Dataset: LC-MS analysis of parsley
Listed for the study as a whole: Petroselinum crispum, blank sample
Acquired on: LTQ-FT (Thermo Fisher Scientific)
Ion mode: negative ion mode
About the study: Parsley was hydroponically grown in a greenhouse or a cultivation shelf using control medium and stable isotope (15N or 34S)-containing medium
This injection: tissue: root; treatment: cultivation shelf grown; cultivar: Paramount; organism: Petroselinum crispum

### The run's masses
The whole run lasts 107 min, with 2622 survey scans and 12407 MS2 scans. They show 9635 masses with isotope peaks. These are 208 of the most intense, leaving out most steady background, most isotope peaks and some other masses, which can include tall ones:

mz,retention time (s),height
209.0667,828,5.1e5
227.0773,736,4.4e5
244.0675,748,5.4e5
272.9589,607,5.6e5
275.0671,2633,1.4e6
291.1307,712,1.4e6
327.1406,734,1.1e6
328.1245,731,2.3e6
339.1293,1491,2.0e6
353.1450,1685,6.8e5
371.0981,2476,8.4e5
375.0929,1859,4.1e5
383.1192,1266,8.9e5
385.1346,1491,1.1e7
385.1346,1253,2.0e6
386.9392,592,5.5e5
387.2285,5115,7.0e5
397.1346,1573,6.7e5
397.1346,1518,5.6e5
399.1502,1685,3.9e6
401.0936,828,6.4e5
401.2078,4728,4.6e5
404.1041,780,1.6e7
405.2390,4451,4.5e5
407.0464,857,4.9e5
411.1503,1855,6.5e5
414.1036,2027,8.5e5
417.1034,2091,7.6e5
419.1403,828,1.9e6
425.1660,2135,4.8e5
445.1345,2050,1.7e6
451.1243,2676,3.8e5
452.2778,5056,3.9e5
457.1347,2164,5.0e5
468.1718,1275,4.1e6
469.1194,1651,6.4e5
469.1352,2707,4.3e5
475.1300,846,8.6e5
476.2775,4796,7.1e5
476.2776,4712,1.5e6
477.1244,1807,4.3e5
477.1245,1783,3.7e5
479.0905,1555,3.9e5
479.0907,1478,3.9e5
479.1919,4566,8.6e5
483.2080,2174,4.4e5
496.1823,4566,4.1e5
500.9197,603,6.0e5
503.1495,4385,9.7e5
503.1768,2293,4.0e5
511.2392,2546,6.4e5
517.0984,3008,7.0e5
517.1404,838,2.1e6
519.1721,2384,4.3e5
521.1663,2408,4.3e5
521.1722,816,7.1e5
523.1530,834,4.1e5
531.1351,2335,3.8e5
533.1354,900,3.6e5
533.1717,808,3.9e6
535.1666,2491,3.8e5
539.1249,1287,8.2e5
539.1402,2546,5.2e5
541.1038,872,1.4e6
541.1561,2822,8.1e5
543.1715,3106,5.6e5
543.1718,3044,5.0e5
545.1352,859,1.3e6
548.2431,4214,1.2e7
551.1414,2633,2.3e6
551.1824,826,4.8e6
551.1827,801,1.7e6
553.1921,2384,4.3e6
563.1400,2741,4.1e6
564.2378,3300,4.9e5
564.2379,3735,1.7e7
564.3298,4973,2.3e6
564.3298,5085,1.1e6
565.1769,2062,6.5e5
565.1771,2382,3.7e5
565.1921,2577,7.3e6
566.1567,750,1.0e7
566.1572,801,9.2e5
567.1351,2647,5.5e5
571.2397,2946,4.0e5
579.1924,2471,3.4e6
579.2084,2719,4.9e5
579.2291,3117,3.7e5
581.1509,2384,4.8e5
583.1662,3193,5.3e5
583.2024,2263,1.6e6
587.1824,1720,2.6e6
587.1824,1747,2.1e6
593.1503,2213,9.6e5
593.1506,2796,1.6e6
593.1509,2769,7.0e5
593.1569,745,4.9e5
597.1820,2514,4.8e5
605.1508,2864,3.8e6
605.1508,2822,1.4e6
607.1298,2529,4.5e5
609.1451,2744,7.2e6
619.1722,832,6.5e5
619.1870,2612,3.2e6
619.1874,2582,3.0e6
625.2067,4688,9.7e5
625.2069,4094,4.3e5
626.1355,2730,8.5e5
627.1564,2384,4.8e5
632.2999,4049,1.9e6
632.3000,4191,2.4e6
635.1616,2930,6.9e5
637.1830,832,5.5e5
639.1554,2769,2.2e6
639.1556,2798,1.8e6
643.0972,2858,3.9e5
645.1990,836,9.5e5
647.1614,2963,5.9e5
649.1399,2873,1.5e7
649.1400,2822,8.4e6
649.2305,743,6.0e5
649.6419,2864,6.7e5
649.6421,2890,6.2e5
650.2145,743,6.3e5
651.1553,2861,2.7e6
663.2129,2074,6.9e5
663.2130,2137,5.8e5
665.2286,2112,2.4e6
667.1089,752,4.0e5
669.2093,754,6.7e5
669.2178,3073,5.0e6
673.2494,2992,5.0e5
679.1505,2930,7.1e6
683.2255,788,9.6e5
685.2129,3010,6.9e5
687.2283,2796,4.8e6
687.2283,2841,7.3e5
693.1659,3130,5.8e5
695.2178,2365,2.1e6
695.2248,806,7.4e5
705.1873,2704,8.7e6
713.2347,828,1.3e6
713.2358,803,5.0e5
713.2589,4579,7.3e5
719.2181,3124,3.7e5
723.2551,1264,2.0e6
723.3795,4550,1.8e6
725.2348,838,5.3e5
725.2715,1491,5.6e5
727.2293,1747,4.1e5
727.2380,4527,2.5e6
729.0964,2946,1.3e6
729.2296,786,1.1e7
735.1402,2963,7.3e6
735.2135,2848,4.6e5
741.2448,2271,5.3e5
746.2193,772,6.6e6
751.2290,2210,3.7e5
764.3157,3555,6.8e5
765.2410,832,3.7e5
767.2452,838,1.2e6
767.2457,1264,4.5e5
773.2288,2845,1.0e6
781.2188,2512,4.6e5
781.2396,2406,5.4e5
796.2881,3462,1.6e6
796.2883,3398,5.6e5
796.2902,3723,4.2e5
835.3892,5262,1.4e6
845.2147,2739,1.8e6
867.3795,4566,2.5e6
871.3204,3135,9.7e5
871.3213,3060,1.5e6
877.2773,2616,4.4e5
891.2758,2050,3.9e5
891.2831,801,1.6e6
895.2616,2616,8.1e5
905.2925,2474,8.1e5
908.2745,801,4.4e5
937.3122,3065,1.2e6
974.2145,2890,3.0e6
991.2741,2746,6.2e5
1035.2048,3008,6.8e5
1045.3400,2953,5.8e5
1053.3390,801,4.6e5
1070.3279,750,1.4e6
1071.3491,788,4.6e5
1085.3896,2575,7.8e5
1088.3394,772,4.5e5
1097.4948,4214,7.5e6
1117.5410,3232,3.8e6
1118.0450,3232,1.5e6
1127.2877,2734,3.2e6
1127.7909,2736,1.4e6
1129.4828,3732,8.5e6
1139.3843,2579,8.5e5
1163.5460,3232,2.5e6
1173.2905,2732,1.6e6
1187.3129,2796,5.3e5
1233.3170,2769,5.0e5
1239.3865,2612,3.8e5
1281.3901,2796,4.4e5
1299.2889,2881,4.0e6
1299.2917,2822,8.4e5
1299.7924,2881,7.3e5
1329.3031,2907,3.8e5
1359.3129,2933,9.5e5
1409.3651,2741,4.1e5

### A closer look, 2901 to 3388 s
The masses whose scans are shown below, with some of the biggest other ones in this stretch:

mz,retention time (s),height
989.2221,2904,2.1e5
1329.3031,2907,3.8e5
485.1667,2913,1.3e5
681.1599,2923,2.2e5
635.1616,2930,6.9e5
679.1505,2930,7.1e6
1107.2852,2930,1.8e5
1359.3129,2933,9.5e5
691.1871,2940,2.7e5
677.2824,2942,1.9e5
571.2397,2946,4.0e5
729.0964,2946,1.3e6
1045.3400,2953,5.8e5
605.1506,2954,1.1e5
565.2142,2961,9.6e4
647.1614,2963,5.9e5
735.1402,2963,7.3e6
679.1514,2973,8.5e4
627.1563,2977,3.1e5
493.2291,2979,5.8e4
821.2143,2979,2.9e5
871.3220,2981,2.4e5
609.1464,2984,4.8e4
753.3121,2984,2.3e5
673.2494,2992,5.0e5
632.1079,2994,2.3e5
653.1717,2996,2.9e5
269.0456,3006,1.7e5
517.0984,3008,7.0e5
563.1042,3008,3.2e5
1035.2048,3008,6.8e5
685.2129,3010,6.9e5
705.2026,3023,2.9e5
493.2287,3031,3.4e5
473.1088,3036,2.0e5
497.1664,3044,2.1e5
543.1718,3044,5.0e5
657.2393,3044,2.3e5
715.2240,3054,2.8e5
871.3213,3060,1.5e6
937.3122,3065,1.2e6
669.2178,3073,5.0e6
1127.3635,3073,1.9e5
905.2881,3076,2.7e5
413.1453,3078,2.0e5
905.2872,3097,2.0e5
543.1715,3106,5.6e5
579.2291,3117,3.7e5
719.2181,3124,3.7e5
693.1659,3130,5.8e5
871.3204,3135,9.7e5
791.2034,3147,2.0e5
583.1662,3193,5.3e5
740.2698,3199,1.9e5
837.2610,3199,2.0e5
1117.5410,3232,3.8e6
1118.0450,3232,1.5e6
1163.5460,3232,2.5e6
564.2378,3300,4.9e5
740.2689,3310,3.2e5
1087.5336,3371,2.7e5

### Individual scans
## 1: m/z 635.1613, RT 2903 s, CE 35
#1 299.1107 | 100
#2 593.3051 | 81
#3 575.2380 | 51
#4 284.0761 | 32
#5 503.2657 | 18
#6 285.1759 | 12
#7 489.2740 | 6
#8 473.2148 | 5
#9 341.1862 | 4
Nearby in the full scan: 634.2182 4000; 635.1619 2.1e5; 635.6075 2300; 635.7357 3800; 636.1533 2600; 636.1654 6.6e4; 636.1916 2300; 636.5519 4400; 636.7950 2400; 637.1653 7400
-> Ion formula probably C29H31O16-. This scan alone may not settle the call. Much of the strong signal is not assigned to this ion.

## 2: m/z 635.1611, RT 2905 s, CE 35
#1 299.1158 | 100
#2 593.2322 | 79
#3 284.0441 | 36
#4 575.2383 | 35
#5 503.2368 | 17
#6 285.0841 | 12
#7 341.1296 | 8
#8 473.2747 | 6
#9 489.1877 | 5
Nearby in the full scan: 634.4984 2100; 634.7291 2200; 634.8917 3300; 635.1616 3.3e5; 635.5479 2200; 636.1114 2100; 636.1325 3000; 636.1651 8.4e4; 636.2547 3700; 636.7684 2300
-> Ion formula probably C29H31O16-. This scan alone may not settle the call. Much of the strong signal is not assigned to this ion.

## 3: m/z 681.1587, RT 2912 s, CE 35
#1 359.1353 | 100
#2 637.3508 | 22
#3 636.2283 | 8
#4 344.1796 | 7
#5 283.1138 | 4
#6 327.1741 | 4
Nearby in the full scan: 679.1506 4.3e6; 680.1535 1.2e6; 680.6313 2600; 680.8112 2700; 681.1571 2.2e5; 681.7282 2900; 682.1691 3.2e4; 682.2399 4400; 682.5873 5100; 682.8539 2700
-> Candidate ion formulas, none certain: C30H34O16P- 0.63. The first would be C30H35O16P as [M-H]-.

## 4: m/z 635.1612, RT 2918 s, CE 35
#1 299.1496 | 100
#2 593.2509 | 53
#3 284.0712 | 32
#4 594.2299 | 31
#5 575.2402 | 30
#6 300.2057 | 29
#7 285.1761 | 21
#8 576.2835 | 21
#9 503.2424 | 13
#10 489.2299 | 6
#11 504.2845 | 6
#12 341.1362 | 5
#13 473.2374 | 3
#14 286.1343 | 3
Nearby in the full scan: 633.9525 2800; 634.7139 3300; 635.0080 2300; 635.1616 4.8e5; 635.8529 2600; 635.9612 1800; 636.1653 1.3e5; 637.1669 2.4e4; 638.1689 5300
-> Ion formula probably C29H31O16-. This scan alone may not settle the call. Much of the strong signal is not assigned to this ion.

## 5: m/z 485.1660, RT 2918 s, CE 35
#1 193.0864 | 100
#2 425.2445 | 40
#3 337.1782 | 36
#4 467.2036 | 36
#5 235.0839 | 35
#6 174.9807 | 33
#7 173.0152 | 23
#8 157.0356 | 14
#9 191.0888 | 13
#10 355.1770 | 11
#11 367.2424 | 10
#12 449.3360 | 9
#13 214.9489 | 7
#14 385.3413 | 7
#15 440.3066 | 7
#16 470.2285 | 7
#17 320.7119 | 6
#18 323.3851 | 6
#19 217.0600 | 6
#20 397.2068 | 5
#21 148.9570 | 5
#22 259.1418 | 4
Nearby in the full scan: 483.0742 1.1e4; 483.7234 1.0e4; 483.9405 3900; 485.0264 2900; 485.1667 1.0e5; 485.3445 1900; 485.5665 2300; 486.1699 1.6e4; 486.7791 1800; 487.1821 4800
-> Ion formula probably C22H29O12-. Much of the strong signal is not assigned to this ion.

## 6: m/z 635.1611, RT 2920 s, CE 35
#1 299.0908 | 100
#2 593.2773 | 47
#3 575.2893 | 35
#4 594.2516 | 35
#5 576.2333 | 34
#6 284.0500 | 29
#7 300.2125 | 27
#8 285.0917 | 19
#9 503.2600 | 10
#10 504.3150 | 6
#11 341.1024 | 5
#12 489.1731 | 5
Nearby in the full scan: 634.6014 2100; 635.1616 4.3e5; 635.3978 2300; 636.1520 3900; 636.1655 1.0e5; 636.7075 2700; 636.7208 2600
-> Composition C29H31O16-; not identified further. This scan alone may not settle the call. Much of the strong signal is not assigned to this ion.

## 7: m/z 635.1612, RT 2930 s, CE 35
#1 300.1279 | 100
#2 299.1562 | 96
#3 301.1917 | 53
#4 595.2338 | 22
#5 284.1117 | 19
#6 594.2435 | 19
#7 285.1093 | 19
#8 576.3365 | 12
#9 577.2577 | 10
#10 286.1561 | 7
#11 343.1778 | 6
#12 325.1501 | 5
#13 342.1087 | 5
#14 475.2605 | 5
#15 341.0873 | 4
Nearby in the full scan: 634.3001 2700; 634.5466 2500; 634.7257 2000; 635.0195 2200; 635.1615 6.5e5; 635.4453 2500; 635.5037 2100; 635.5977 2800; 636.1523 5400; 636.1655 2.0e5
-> Composition C29H31O16-; not identified further. This scan alone may not settle the call. Much of the strong signal is not assigned to this ion.

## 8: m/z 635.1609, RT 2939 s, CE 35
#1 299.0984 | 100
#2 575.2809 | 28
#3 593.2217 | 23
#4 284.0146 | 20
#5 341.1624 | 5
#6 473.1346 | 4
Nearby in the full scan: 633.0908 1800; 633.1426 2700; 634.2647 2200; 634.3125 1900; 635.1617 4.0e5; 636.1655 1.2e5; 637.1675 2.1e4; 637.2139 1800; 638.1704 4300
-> Ion formula probably C29H31O16-. This scan alone may not settle the call. (p = 0.88).
Fragment ions:
m/z 299.0984 C10H19O10-
Ranked candidates for C29H32O16 [M-H]-:
COc1ccc(-c2cc(=O)c3c(O)cc(OC4OC(COC(C)=O)C(O)C(O)C4OC4OCC(O)(CO)C4O)cc3o2)cc1O (8%)
COc1cc(-c2cc(=O)c3c(O)cc(OC4OC(COC(C)=O)C(O)C(O)C4OC4OCC(O)(CO)C4O)cc3o2)ccc1O (4%)
COc1ccc(-c2cc(=O)c3c(OC4OCC(O)(CO)C4O)cc(OC4OC(COC(C)=O)C(O)C(O)C4O)cc3o2)cc1O (4%)
none of these (84%)

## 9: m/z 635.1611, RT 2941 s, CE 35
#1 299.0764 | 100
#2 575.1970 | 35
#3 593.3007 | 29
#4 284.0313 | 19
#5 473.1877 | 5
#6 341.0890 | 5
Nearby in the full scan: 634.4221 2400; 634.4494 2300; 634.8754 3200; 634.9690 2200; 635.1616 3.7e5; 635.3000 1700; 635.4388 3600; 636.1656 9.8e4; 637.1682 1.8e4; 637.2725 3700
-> Ion formula probably C29H31O16-. (p = 0.80).
Fragment ions:
m/z 341.0890 C15H17O9-
m/z 299.0764 C13H15O8-
Ranked candidates for C29H32O16 [M-H]-:
Multiflorin A, CC(=O)OCC1OC(OC2C(C)OC(Oc3c(-c4ccc(O)cc4)oc4cc(O)cc(O)c4c3=O)C(O)C2O)C(O)C(O)C1O (10%)
CC(=O)OCC1OC(OC2C(O)C(C)OC(Oc3c(-c4ccc(O)cc4)oc4cc(O)cc(O)c4c3=O)C2O)C(O)C(O)C1O (4%)
none of these (86%)

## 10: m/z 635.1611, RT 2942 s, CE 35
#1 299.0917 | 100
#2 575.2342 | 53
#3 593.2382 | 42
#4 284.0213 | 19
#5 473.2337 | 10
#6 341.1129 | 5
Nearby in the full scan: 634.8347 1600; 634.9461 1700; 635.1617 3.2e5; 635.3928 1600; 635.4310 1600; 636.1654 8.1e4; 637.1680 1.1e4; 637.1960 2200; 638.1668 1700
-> Ion formula probably C29H31O16-. This scan alone may not settle the call. Much of the strong signal is not assigned to this ion.

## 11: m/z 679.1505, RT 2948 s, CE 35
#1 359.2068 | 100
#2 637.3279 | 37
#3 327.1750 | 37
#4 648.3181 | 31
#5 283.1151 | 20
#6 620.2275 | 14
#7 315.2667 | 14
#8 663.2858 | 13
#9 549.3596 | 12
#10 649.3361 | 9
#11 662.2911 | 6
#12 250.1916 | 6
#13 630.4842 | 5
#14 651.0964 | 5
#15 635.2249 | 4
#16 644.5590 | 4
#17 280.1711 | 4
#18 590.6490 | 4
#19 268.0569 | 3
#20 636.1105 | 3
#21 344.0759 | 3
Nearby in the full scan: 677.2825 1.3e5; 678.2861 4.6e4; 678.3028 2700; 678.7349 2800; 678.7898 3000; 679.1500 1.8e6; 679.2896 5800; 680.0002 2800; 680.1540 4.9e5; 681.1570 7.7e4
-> Composition C30H31O18-; not identified further. This scan alone may not settle the call.

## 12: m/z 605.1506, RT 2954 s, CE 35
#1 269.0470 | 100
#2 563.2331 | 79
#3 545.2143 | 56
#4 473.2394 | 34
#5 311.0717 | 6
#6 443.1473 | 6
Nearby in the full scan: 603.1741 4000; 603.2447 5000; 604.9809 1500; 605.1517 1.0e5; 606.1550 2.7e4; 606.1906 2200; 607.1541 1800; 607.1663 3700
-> Ion formula probably C28H29O15-. This scan alone may not settle the call. Much of the strong signal is not assigned to this ion.

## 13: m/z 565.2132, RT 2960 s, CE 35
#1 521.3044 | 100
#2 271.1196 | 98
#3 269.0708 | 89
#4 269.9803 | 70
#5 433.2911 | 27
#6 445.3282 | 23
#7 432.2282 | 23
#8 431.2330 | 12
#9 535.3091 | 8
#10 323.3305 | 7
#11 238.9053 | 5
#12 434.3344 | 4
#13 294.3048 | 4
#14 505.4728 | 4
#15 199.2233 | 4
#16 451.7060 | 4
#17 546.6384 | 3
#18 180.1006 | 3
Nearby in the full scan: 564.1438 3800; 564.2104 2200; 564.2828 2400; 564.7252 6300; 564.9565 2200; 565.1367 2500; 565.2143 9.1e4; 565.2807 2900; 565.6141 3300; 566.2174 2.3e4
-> Ion formula probably C24H37O15-. Much of the strong signal is not assigned to this ion.

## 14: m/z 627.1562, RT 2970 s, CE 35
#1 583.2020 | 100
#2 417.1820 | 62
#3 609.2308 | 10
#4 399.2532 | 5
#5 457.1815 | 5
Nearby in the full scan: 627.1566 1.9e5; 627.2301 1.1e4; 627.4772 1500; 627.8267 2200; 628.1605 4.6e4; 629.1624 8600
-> Ion formula probably C27H31O17-. This ion alone may not settle the call. Much of the strong signal is not assigned to this ion.

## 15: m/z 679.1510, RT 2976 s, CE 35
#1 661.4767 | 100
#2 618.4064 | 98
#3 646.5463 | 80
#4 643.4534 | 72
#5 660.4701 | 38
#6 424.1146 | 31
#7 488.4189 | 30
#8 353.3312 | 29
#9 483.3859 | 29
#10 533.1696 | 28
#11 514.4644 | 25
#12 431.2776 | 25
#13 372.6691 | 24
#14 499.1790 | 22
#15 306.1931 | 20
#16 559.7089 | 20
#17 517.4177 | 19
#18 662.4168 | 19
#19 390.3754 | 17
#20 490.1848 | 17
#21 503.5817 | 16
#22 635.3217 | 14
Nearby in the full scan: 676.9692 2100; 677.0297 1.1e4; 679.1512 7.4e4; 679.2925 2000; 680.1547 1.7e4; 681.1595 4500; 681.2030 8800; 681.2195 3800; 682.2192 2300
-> Ion formula probably C30H31O18-. This scan alone may not settle the call. Much of the strong signal is not assigned to this ion.

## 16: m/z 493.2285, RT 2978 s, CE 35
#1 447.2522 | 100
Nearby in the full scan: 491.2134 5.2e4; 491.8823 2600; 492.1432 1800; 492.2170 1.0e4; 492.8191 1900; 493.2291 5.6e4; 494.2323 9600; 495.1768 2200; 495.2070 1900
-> Ion formula probably C22H37O12-. This ion alone may not settle the call. Much of the strong signal is not assigned to this ion.

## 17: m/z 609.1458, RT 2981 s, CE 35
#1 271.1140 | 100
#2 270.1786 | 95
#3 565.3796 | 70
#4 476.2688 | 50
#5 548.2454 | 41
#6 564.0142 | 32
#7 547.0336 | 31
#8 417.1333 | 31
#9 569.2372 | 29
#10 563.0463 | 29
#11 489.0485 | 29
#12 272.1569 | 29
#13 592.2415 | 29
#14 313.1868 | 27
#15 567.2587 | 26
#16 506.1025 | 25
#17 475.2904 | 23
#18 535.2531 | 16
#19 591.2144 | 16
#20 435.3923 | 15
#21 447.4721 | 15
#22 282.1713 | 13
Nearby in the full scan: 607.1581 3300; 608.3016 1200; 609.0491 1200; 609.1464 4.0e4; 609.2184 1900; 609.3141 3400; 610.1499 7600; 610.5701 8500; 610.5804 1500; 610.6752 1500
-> Ion formula probably C27H29O16-. Much of the strong signal is not assigned to this ion.

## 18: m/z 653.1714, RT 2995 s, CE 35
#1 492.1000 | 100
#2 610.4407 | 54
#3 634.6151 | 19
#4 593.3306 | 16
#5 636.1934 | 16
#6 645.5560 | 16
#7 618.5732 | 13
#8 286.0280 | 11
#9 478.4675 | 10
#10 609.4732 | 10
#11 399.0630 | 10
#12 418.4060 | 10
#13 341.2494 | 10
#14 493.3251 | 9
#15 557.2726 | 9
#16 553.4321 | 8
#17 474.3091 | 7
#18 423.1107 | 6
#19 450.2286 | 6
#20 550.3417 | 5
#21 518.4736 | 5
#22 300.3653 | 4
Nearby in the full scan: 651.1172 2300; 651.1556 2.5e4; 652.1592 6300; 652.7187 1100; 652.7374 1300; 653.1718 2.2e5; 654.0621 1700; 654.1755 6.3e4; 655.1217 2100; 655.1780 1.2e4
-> Composition C29H33O17-; not identified further. Much of the strong signal is not assigned to this ion.

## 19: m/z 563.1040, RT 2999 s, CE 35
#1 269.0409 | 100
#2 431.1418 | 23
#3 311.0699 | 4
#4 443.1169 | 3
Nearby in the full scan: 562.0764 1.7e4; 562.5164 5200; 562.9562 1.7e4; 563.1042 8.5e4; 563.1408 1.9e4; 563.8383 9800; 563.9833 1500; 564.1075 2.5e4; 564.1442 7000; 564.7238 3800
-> Ion formula probably C25H23O15-. (p = 0.54)

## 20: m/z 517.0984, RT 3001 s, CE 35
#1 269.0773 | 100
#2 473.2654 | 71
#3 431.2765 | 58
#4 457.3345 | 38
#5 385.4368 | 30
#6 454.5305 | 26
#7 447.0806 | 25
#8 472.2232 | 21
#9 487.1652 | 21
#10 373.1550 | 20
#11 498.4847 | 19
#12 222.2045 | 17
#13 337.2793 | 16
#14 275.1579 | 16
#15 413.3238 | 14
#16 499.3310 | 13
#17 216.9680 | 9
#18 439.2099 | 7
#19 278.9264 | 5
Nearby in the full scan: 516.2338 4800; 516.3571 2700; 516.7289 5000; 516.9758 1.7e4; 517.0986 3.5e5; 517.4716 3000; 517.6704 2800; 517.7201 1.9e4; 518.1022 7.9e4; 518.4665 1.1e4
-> Ion formula probably C24H21O13-. This ion alone may not settle the call. Much of the strong signal is not assigned to this ion.

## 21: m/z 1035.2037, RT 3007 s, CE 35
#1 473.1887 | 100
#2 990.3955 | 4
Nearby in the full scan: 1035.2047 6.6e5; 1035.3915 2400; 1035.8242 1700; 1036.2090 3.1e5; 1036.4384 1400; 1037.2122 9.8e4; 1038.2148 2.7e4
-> Ion formula probably C48H43O26-.

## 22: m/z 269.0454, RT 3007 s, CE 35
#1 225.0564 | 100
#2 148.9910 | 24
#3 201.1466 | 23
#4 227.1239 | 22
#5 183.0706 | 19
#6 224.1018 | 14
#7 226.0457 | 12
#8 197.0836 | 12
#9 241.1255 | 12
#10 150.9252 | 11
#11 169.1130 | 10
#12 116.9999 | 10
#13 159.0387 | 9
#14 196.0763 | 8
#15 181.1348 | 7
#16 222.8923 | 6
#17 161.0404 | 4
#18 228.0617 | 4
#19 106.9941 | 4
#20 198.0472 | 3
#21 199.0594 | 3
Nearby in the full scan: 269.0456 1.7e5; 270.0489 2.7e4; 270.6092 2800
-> Likely formula C15H10O5 ([M-H]-, ion C15H9O5-).

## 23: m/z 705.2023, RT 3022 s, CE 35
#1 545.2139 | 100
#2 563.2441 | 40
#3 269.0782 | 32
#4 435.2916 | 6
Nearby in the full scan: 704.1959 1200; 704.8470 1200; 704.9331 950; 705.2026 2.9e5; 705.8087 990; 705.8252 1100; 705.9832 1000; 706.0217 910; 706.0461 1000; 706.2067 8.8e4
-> The ion is best explained as C36H41BrF3O6-.
Fragment ions:
m/z 563.2441 C34H34F3O4-
m/z 545.2139 C30H32F3O6- (C6H9Br lost)

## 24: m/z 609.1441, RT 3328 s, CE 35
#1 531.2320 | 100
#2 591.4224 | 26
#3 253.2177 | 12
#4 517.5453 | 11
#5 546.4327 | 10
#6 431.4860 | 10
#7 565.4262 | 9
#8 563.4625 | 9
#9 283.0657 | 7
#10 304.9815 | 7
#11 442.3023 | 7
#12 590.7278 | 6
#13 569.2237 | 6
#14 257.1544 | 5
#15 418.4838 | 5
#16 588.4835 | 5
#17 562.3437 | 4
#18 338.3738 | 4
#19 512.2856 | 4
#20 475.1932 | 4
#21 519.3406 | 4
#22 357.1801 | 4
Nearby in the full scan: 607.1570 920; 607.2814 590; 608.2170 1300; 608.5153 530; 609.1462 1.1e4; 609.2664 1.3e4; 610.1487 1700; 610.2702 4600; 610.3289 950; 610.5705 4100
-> Ion formula probably C27H29O16-. This scan alone may not settle the call. Much of the strong signal is not assigned to this ion. The spectrum may be mixed.

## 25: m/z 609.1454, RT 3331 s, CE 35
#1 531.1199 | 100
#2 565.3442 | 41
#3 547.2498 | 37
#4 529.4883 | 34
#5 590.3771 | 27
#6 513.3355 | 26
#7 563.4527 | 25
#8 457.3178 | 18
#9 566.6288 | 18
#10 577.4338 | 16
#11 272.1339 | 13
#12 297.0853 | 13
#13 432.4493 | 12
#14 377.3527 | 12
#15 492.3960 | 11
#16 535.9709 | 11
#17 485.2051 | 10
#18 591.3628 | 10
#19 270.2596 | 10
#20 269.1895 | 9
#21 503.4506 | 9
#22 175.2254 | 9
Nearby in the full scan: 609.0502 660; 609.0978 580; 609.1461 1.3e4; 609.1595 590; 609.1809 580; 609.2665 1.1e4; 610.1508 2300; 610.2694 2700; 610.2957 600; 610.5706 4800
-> Ion formula probably C27H29O16-. Much of the strong signal is not assigned to this ion. The spectrum may be mixed.

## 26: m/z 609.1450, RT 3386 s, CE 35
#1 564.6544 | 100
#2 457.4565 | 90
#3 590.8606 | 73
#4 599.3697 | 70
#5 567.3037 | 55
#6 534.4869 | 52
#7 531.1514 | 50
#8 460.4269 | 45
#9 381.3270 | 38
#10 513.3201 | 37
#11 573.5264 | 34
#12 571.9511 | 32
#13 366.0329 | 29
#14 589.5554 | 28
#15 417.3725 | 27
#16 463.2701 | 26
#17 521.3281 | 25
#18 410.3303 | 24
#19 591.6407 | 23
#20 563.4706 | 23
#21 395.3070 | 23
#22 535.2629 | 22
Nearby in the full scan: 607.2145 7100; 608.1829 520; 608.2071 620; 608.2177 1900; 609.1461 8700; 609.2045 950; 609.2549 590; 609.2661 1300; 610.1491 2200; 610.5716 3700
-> Ion formula probably C27H29O16-. Much of the strong signal is not assigned to this ion.

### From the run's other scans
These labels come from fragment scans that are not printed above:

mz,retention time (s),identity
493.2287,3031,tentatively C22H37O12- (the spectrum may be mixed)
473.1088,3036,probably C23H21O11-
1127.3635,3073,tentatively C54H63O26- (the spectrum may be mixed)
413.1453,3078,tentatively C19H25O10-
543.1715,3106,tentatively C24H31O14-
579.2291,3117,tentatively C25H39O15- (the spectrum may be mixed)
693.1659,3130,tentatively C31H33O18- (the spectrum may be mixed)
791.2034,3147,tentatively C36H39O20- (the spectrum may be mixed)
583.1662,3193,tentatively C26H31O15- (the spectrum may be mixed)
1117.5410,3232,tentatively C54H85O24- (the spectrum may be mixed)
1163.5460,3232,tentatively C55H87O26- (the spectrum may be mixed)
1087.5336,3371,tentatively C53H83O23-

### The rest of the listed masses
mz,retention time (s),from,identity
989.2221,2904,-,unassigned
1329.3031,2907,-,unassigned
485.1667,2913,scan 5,tentatively C22H29O12- (the spectrum may be mixed)
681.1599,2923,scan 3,unassigned
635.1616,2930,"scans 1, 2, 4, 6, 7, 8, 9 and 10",tentatively C29H31O16- (the spectrum may be mixed)
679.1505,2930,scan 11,probably C30H31O18-
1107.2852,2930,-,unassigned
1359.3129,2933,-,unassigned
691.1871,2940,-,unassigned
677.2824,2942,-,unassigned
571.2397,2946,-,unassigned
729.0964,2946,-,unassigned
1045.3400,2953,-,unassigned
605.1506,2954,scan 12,tentatively C28H29O15- (the spectrum may be mixed)
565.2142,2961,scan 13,tentatively C24H37O15- (the spectrum may be mixed)
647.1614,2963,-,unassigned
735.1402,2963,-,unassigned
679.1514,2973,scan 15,tentatively C30H31O18- (the spectrum may be mixed)
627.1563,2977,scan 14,tentatively C27H31O17- (the spectrum may be mixed)
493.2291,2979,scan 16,tentatively C22H37O12- (the spectrum may be mixed)
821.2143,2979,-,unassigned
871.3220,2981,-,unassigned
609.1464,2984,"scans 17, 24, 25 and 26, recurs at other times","tentatively C27H29O16- (the spectrum may be mixed) (perhaps background, or a peak's tail)"
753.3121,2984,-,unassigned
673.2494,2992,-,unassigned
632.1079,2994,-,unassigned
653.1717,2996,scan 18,probably C29H33O17- (the spectrum may be mixed)
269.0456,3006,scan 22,probably C15H10O5 [M-H]-
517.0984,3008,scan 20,tentatively C24H21O13- (the spectrum may be mixed)
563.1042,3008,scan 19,tentatively C25H23O15-
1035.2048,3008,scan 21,tentatively C48H43O26-
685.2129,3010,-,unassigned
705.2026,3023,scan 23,C36H41BrF3O6-
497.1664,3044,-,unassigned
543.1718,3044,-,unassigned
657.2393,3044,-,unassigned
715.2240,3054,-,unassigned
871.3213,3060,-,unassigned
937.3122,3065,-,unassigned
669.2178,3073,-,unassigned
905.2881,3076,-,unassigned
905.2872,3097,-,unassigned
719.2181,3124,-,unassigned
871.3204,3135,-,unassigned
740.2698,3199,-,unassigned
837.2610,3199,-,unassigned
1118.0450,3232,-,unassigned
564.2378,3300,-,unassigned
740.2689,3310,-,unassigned